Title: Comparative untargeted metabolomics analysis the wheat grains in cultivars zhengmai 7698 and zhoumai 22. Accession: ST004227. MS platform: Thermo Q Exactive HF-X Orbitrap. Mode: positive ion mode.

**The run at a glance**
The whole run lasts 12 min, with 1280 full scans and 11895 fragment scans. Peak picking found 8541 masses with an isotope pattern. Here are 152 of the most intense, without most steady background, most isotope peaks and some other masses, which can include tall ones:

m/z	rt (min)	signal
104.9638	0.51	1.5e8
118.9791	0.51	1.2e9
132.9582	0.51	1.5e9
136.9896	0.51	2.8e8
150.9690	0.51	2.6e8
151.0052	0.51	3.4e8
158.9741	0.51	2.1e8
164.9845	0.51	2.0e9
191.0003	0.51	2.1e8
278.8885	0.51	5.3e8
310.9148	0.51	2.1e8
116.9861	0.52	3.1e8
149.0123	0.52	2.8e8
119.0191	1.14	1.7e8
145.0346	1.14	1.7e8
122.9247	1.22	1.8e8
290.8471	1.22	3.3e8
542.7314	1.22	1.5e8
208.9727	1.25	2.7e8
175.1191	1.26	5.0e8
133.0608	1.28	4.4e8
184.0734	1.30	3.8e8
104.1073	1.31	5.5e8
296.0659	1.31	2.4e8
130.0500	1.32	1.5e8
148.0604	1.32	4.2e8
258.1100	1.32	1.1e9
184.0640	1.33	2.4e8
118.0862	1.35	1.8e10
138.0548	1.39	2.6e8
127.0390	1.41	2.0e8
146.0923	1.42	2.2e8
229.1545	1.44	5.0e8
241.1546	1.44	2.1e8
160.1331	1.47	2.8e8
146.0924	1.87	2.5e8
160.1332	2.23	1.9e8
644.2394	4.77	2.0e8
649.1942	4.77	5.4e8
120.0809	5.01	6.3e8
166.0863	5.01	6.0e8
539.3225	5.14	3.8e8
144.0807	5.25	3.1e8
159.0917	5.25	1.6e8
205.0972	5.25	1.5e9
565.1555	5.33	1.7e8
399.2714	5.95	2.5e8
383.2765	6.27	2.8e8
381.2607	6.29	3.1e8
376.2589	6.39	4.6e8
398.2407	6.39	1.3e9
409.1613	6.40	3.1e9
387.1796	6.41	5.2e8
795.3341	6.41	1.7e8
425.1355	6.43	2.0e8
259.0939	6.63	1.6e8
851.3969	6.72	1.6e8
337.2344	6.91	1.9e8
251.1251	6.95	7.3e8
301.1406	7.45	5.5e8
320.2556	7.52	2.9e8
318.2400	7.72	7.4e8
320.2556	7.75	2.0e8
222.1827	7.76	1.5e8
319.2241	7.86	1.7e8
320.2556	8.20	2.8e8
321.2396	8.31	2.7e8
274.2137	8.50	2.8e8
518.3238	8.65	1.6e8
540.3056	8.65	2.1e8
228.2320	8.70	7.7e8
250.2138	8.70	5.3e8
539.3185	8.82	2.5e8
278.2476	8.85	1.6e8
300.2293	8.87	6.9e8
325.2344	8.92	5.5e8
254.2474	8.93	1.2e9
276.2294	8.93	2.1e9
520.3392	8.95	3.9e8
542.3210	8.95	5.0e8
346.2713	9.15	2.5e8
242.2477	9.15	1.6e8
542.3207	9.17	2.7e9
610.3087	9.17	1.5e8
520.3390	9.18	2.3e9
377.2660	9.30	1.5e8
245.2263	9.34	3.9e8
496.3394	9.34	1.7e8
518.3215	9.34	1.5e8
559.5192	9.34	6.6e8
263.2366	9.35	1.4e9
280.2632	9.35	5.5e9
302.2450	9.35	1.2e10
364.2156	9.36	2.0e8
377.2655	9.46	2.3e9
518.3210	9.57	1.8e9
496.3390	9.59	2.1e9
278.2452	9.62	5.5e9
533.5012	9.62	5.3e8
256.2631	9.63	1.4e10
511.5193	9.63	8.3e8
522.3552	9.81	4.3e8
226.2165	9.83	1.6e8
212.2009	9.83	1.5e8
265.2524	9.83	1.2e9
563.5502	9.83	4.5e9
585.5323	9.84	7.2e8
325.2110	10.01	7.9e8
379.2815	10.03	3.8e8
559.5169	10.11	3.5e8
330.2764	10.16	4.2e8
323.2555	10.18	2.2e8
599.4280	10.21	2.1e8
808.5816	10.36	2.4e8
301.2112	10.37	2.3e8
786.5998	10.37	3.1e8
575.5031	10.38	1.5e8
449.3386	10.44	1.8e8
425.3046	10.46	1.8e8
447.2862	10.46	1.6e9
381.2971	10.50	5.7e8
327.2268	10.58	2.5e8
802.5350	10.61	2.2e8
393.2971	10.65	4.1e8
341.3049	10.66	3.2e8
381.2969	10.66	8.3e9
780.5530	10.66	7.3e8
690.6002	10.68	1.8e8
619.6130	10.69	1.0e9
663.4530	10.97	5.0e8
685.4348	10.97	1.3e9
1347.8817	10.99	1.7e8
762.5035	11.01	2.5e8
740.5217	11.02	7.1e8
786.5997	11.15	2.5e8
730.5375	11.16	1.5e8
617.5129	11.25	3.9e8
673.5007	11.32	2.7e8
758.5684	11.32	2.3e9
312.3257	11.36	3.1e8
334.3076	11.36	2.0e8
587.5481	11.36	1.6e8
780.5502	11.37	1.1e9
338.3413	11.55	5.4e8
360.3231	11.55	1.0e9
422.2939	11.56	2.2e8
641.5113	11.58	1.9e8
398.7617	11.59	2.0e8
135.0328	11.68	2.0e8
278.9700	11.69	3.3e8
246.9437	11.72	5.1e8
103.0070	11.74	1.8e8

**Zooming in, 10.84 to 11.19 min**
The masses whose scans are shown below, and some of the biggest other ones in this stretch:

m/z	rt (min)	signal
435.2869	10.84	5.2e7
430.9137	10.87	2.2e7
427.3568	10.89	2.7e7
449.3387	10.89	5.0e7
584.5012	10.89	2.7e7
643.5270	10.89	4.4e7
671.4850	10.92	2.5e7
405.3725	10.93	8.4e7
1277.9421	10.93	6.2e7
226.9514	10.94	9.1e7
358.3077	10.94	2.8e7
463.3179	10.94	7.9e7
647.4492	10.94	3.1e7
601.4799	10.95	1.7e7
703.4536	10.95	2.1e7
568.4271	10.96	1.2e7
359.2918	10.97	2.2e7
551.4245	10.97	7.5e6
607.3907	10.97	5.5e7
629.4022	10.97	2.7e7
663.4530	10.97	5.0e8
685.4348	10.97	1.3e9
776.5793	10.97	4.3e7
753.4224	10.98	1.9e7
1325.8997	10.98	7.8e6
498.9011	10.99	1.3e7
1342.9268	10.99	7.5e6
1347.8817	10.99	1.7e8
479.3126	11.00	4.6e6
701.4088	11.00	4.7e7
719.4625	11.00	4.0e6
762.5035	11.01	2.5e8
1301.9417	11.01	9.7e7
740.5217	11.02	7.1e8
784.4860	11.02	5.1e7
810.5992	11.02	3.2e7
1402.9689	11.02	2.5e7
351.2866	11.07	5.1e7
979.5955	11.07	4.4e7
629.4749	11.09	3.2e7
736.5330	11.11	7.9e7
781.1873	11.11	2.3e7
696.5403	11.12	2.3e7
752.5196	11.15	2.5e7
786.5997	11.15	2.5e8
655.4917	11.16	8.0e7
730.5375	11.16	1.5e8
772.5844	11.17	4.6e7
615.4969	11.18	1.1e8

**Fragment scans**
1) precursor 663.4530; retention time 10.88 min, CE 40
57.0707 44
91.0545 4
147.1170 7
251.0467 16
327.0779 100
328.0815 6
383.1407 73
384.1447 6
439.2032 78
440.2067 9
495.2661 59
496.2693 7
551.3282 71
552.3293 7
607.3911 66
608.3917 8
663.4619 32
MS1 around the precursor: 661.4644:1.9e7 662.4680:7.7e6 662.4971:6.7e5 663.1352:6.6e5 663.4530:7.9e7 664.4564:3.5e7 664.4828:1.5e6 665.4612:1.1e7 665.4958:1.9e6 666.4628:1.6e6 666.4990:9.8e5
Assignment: C42H63O4P, [M+H]+: Tris(2,4-di-tert-butylphenyl)phosphate or an isomer (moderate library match). CC(C)(C)c1ccc(OP(=O)(Oc2ccc(C(C)(C)C)cc2C(C)(C)C)Oc2ccc(C(C)(C)C)cc2C(C)(C)C)c(C(C)(C)C)c1.
Peaks:
  663.4619 precursor
  607.3911 C38H56O4P+ (loss of C4H8)
  551.3282 C34H48O4P+ (loss of C8H16)
  495.2661 C30H40O4P+ (loss of C12H24)
  439.2032 C26H32O4P+
  383.1407 C22H24O4P+
  327.0779 C18H16O4P+

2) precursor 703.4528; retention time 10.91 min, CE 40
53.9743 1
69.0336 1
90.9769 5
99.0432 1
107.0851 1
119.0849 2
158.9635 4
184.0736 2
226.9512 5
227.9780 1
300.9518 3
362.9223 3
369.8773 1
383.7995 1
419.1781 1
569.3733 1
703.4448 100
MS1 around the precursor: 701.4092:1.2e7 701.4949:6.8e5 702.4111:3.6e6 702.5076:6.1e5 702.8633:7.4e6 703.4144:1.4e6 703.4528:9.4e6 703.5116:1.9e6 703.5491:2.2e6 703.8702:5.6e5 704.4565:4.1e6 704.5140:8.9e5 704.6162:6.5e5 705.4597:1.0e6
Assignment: Small ions: 107.0851 C8H11+, 69.0336 C4H5O+. No confident formula. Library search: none. The spectrum may be mixed.

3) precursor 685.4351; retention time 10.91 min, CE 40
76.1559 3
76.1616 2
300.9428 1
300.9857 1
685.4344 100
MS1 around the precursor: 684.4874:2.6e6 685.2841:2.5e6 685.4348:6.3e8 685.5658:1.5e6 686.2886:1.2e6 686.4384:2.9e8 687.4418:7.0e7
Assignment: Elutes with scan 1, and together they fit one molecule, C42H63O4P, as [M+H]+ there and [M+Na]+ here. So this ion is probably C42H63NaO4P+.

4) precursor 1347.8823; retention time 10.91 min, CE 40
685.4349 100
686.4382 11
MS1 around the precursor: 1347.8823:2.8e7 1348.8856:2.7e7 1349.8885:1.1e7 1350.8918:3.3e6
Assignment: Comes out with scan 1, and the two masses fit one molecule, C42H63O4P, as [M+H]+ there and [2M+Na]+ here. So this ion is probably C84H126NaO8P2+.

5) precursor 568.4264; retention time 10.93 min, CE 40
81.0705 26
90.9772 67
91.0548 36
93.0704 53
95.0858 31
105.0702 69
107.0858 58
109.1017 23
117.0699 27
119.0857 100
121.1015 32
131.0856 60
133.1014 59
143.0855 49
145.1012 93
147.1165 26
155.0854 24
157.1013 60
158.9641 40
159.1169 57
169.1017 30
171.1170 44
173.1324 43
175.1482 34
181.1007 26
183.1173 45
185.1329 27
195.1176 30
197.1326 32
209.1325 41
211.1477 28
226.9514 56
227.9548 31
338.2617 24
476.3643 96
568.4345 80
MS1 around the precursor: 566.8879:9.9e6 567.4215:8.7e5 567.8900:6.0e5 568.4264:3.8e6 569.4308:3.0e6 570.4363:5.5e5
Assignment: Small ions: 173.1324 C13H17+, 171.1170 C13H15+, 169.1017 C13H13+, 159.1169 C12H15+, 157.1013 C12H13+, 155.0854 C12H11+, 147.1165 C11H15+, 145.1012 C11H13+, 143.0855 C11H11+, 133.1014 C10H13+, 131.0856 C10H11+, 121.1015 C9H13+, 119.0857 C9H11+, 117.0699 C9H9+, 109.1017 C8H13+, 107.0858 C8H11+, 105.0702 C8H9+, 95.0858 C7H11+, 93.0704 C7H9+, 91.0548 C7H7+, 81.0705 C6H9+. Commonly read as 91.0548 (benzyl or tropylium), though other structures fit. Formula candidates: C38H54N3O+ 0.32. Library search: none.

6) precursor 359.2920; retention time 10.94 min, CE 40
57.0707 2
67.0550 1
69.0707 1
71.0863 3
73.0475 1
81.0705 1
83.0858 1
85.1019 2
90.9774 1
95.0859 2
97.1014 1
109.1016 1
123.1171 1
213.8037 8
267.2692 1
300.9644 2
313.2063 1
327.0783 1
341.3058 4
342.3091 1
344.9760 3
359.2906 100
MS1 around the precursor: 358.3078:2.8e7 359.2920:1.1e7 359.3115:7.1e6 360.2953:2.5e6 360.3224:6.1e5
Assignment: Small ions: 123.1171 C9H15+, 109.1016 C8H13+, 97.1014 C7H13+, 95.0859 C7H11+, 85.1019 C6H13+, 83.0858 C6H11+, 81.0705 C6H9+, 71.0863 C5H11+, 69.0707 C5H9+, 67.0550 C5H7+, 57.0707 C4H9+. No confident formula. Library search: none.

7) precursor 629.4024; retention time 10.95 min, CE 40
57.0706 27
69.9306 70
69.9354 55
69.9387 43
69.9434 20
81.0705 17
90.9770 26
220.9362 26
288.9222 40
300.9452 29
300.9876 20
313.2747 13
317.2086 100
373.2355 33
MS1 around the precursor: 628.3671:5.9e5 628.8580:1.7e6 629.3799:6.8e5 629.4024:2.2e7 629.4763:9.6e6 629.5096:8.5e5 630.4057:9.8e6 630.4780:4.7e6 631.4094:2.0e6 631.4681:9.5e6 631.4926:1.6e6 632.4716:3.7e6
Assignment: Best ion formula, uncertain: C35H58NaO8+.

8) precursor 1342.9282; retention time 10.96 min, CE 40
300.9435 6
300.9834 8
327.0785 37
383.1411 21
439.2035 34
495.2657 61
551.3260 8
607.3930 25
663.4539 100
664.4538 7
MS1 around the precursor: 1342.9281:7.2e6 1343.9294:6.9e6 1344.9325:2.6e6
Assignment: Comes out with scan 1, and the two masses fit one molecule, C42H63O4P, as [M+H]+ there and [2M+NH4]+ here. So this ion is probably C84H130NO8P2+.
Peaks:
  327.0785 C18H16O4P+

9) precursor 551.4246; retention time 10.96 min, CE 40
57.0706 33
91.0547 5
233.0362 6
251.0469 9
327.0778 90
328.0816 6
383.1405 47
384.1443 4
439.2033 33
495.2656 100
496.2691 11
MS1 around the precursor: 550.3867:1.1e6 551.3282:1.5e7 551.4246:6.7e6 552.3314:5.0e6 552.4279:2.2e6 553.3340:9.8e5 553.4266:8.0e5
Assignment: Small ions: 91.0547 C7H7+, 57.0706 C4H9+. No confident formula. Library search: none. The spectrum may be mixed.

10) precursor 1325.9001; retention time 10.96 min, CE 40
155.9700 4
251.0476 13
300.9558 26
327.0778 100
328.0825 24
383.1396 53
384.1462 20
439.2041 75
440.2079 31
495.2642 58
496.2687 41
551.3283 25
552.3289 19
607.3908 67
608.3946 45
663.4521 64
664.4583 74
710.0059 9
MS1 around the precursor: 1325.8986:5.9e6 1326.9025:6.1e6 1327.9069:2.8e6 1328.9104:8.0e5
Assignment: Appears at about the same time as scan 1, and the two masses fit one molecule, C42H63O4P, as [M+H]+ there and [2M+H]+ here. [2M+H]+ of C42H63O4P; a weak lead is Tris(2,4-di-tert-butylphenyl)phosphate, CC(C)(C)c1ccc(OP(=O)(Oc2ccc(C(C)(C)C)cc2C(C)(C)C)Oc2ccc(C(C)(C)C)cc2C(C)(C)C)c(C(C)(C)C)c1 or something close to it. This ion alone may not settle the call. (p = 0.57).
Peaks:
  495.2642 C23H45O7P2+
  383.1396 C15H29O7P2+
  251.0476 C12H12O4P+

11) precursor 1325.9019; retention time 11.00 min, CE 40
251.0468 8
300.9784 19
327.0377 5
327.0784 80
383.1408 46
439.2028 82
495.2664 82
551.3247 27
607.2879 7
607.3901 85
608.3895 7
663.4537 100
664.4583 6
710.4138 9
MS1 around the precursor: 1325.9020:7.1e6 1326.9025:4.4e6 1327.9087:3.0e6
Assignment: Comes out with scan 1, and the two masses fit one molecule, C42H63O4P, as [M+H]+ there and [2M+H]+ here. That would make the ion C84H127O8P2+.
Peaks:
  327.0784 C18H16O4P+
  251.0468 C12H12O4P+

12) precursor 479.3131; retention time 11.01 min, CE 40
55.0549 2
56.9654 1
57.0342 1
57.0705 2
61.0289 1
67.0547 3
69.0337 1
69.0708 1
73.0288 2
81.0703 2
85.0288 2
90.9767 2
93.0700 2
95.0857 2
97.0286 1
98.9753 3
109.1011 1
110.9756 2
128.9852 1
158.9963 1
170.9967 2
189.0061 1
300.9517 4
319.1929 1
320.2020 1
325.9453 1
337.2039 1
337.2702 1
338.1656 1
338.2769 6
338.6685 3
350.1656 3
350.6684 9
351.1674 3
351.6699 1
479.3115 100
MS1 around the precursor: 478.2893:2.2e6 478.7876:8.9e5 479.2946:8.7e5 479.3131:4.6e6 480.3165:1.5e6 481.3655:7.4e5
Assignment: Best ion formula, uncertain: C24H48O7P+. This ion alone may not settle the call.

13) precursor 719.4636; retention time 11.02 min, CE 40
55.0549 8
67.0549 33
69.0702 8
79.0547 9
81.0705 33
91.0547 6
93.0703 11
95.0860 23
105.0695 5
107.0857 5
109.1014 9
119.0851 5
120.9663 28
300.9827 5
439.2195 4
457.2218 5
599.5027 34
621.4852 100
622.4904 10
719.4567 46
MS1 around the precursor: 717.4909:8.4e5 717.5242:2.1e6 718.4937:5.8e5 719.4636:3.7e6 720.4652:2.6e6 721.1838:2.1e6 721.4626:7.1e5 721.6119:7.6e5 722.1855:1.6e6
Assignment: Best ion formula, uncertain: C39H69NaO8P+. (p = 0.55).
Peaks:
  719.4567 precursor
  621.4852 C39H66NaO4+ (loss of H3PO4)
  599.5027 C37H68NaO4+ (loss of C2HO4P)
  119.0851 C9H11+
  109.1014 C8H13+
  107.0857 C8H11+
  105.0695 C8H9+
  95.0860 C7H11+
  93.0703 C7H9+
  91.0547 C7H7+
  81.0705 C6H9+
  79.0547 C6H7+
  69.0702 C5H9+
  67.0549 C5H7+
  55.0549 C4H7+

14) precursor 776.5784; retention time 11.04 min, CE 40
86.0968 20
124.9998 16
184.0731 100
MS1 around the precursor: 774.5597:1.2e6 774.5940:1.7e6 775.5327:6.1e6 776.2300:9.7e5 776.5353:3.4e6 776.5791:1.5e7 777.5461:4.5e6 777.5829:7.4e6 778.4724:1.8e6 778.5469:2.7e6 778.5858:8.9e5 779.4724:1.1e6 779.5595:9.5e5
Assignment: Likely formula C42H82NO9P ([M+H]+, ion C42H83NO9P+). (p = 0.85). Likely class: Glycerophospholipids.
Peaks:
  184.0731 C5H15NO4P+
  124.9998 C2H6O4P+
  86.0968 C5H12N+

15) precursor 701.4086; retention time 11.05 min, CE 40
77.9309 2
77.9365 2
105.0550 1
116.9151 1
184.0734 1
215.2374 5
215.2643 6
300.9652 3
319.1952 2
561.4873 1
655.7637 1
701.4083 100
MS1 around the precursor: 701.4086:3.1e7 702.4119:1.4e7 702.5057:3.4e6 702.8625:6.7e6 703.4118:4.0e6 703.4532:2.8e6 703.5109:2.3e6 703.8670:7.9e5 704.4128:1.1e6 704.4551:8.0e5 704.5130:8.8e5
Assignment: Elutes with scan 1, and the two masses fit one molecule, C42H63O4P, as [M+H]+ there and [M+K]+ here. So this ion is probably C42H63KO4P+.

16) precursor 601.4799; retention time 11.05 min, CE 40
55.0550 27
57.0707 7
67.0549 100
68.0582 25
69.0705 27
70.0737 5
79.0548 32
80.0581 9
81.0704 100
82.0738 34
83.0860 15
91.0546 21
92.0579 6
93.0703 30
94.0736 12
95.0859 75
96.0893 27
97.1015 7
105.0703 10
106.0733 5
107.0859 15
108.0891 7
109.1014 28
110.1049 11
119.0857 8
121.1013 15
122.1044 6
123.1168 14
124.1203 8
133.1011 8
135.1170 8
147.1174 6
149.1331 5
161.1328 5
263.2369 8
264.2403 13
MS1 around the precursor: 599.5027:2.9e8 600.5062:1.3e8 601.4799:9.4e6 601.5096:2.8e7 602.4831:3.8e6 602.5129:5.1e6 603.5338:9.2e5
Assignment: Best ion formula, uncertain: C36H66NaO5+. The spectrum may be mixed.
Peaks:
  263.2369 C18H31O+
  161.1328 C12H17+
  149.1331 C11H17+
  147.1174 C11H15+
  135.1170 C10H15+
  133.1011 C10H13+
  123.1168 C9H15+
  121.1013 C9H13+
  119.0857 C9H11+
  109.1014 C8H13+
  107.0859 C8H11+
  105.0703 C8H9+
  97.1015 C7H13+
  95.0859 C7H11+
  93.0703 C7H9+
  91.0546 C7H7+
  83.0860 C6H11+
  81.0704 C6H9+
  79.0548 C6H7+
  69.0705 C5H9+
  67.0549 C5H7+
  57.0707 C4H9+
  55.0550 C4H7+

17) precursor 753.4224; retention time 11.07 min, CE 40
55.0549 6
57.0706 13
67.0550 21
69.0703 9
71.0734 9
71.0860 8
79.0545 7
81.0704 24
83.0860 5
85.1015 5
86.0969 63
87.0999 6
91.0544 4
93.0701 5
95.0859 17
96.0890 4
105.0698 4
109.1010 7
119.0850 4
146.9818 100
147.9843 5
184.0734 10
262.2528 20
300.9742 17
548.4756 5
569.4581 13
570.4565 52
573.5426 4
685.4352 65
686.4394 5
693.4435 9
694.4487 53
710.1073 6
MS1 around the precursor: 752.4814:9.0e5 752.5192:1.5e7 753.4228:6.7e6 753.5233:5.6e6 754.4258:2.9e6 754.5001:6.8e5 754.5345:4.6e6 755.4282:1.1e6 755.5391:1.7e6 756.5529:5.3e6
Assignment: Small ions: 109.1010 C8H13+, 95.0859 C7H11+, 86.0969 C5H12N+, 83.0860 C6H11+, 81.0704 C6H9+, 79.0545 C6H7+, 71.0860 C5H11+, 69.0703 C5H9+, 67.0550 C5H7+, 57.0706 C4H9+, 55.0549 C4H7+. No confident formula. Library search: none.

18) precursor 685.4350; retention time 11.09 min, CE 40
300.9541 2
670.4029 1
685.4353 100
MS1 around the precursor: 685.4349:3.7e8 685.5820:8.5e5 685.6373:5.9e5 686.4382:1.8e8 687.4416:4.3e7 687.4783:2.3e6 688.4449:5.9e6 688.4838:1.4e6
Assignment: This mass peaks at the same time as that of scan 1, and together they fit one molecule, C42H63O4P, as [M+H]+ there and [M+Na]+ here. The ion is then C42H63NaO4P+.

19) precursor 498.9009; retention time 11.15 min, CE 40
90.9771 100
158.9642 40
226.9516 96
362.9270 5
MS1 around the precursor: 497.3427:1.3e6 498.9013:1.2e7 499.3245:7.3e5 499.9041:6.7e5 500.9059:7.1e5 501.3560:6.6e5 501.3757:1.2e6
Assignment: Likely salt cluster ion. (p = 0.96)

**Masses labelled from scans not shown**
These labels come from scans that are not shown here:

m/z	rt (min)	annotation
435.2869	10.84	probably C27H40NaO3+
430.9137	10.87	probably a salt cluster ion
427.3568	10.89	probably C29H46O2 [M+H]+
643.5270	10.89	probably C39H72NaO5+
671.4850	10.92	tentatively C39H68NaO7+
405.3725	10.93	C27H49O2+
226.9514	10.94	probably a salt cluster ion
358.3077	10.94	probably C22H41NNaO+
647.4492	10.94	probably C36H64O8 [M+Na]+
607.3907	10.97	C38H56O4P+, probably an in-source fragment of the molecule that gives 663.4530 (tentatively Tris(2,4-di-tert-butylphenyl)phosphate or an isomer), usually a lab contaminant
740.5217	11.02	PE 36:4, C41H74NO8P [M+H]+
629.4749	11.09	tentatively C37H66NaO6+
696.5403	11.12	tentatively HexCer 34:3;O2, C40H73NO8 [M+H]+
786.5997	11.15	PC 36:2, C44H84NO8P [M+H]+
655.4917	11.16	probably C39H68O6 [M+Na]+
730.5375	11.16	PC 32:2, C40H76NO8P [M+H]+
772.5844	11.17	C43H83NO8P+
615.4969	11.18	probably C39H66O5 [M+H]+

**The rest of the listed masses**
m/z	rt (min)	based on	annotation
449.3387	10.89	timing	probably [M+Na]+ of the molecule that gives 427.3568 (C29H46O2)
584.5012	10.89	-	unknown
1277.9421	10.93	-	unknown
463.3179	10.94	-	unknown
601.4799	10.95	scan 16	tentatively C36H66NaO5+ (the spectrum may be mixed)
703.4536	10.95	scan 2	unknown
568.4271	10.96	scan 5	unknown
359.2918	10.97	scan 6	unknown
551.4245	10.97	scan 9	unknown
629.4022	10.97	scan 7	tentatively C35H58NaO8+
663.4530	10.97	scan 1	tentatively Tris(2,4-di-tert-butylphenyl)phosphate or an isomer, C42H63O4P [M+H]+, usually a lab contaminant
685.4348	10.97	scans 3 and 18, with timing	probably [M+Na]+ of the molecule that gives 663.4530 (tentatively Tris(2,4-di-tert-butylphenyl)phosphate or an isomer), usually a lab contaminant
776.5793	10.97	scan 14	probably C42H82NO9P [M+H]+
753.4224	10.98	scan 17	unknown
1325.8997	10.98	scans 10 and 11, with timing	probably [2M+H]+ of the molecule that gives 663.4530 (tentatively Tris(2,4-di-tert-butylphenyl)phosphate or an isomer), usually a lab contaminant
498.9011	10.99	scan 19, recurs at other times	probably a salt cluster ion (perhaps background, or a peak's tail)
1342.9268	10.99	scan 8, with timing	probably [2M+NH4]+ of the molecule that gives 663.4530 (tentatively Tris(2,4-di-tert-butylphenyl)phosphate or an isomer), usually a lab contaminant
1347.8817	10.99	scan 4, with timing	probably [2M+Na]+ of the molecule that gives 663.4530 (tentatively Tris(2,4-di-tert-butylphenyl)phosphate or an isomer), usually a lab contaminant
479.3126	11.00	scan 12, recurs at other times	tentatively C24H48O7P+ (perhaps background, or a peak's tail)
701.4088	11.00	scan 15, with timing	probably [M+K]+ of the molecule that gives 663.4530 (tentatively Tris(2,4-di-tert-butylphenyl)phosphate or an isomer), usually a lab contaminant
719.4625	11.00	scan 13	tentatively C39H69NaO8P+
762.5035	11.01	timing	probably [M+Na]+ of the molecule that gives 740.5217 (PE 36:4)
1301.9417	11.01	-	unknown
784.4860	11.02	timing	probably [M+2Na-H]+ of the molecule that gives 740.5217 (PE 36:4)
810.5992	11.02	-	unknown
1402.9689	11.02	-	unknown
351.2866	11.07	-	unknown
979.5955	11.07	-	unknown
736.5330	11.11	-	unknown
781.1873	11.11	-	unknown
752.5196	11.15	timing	probably [M+Na]+ of the molecule that gives 730.5375 (PC 32:2)

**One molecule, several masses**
- At 10.89 min, 2 masses probably come from one molecule, C29H46O2: 427.3568 [M+H]+ and 449.3387 [M+Na]+.
- At 10.97 min, 7 masses probably come from one molecule, tentatively Tris(2,4-di-tert-butylphenyl)phosphate or an isomer (C42H63O4P), usually a lab contaminant: 663.4530 [M+H]+, 685.4348 [M+Na]+, 701.4088 [M+K]+, 1325.8997 [2M+H]+, 1347.8817 [2M+Na]+, 1342.9268 [2M+NH4]+ and 607.3907 fragment.
- At 11.02 min, 3 masses probably come from one molecule, PE 36:4 (C41H74NO8P): 740.5217 [M+H]+, 762.5035 [M+Na]+ and 784.4860 [M+2Na-H]+.
- At 11.16 min, 2 masses probably come from one molecule, PC 32:2 (C40H76NO8P): 730.5375 [M+H]+ and 752.5196 [M+Na]+.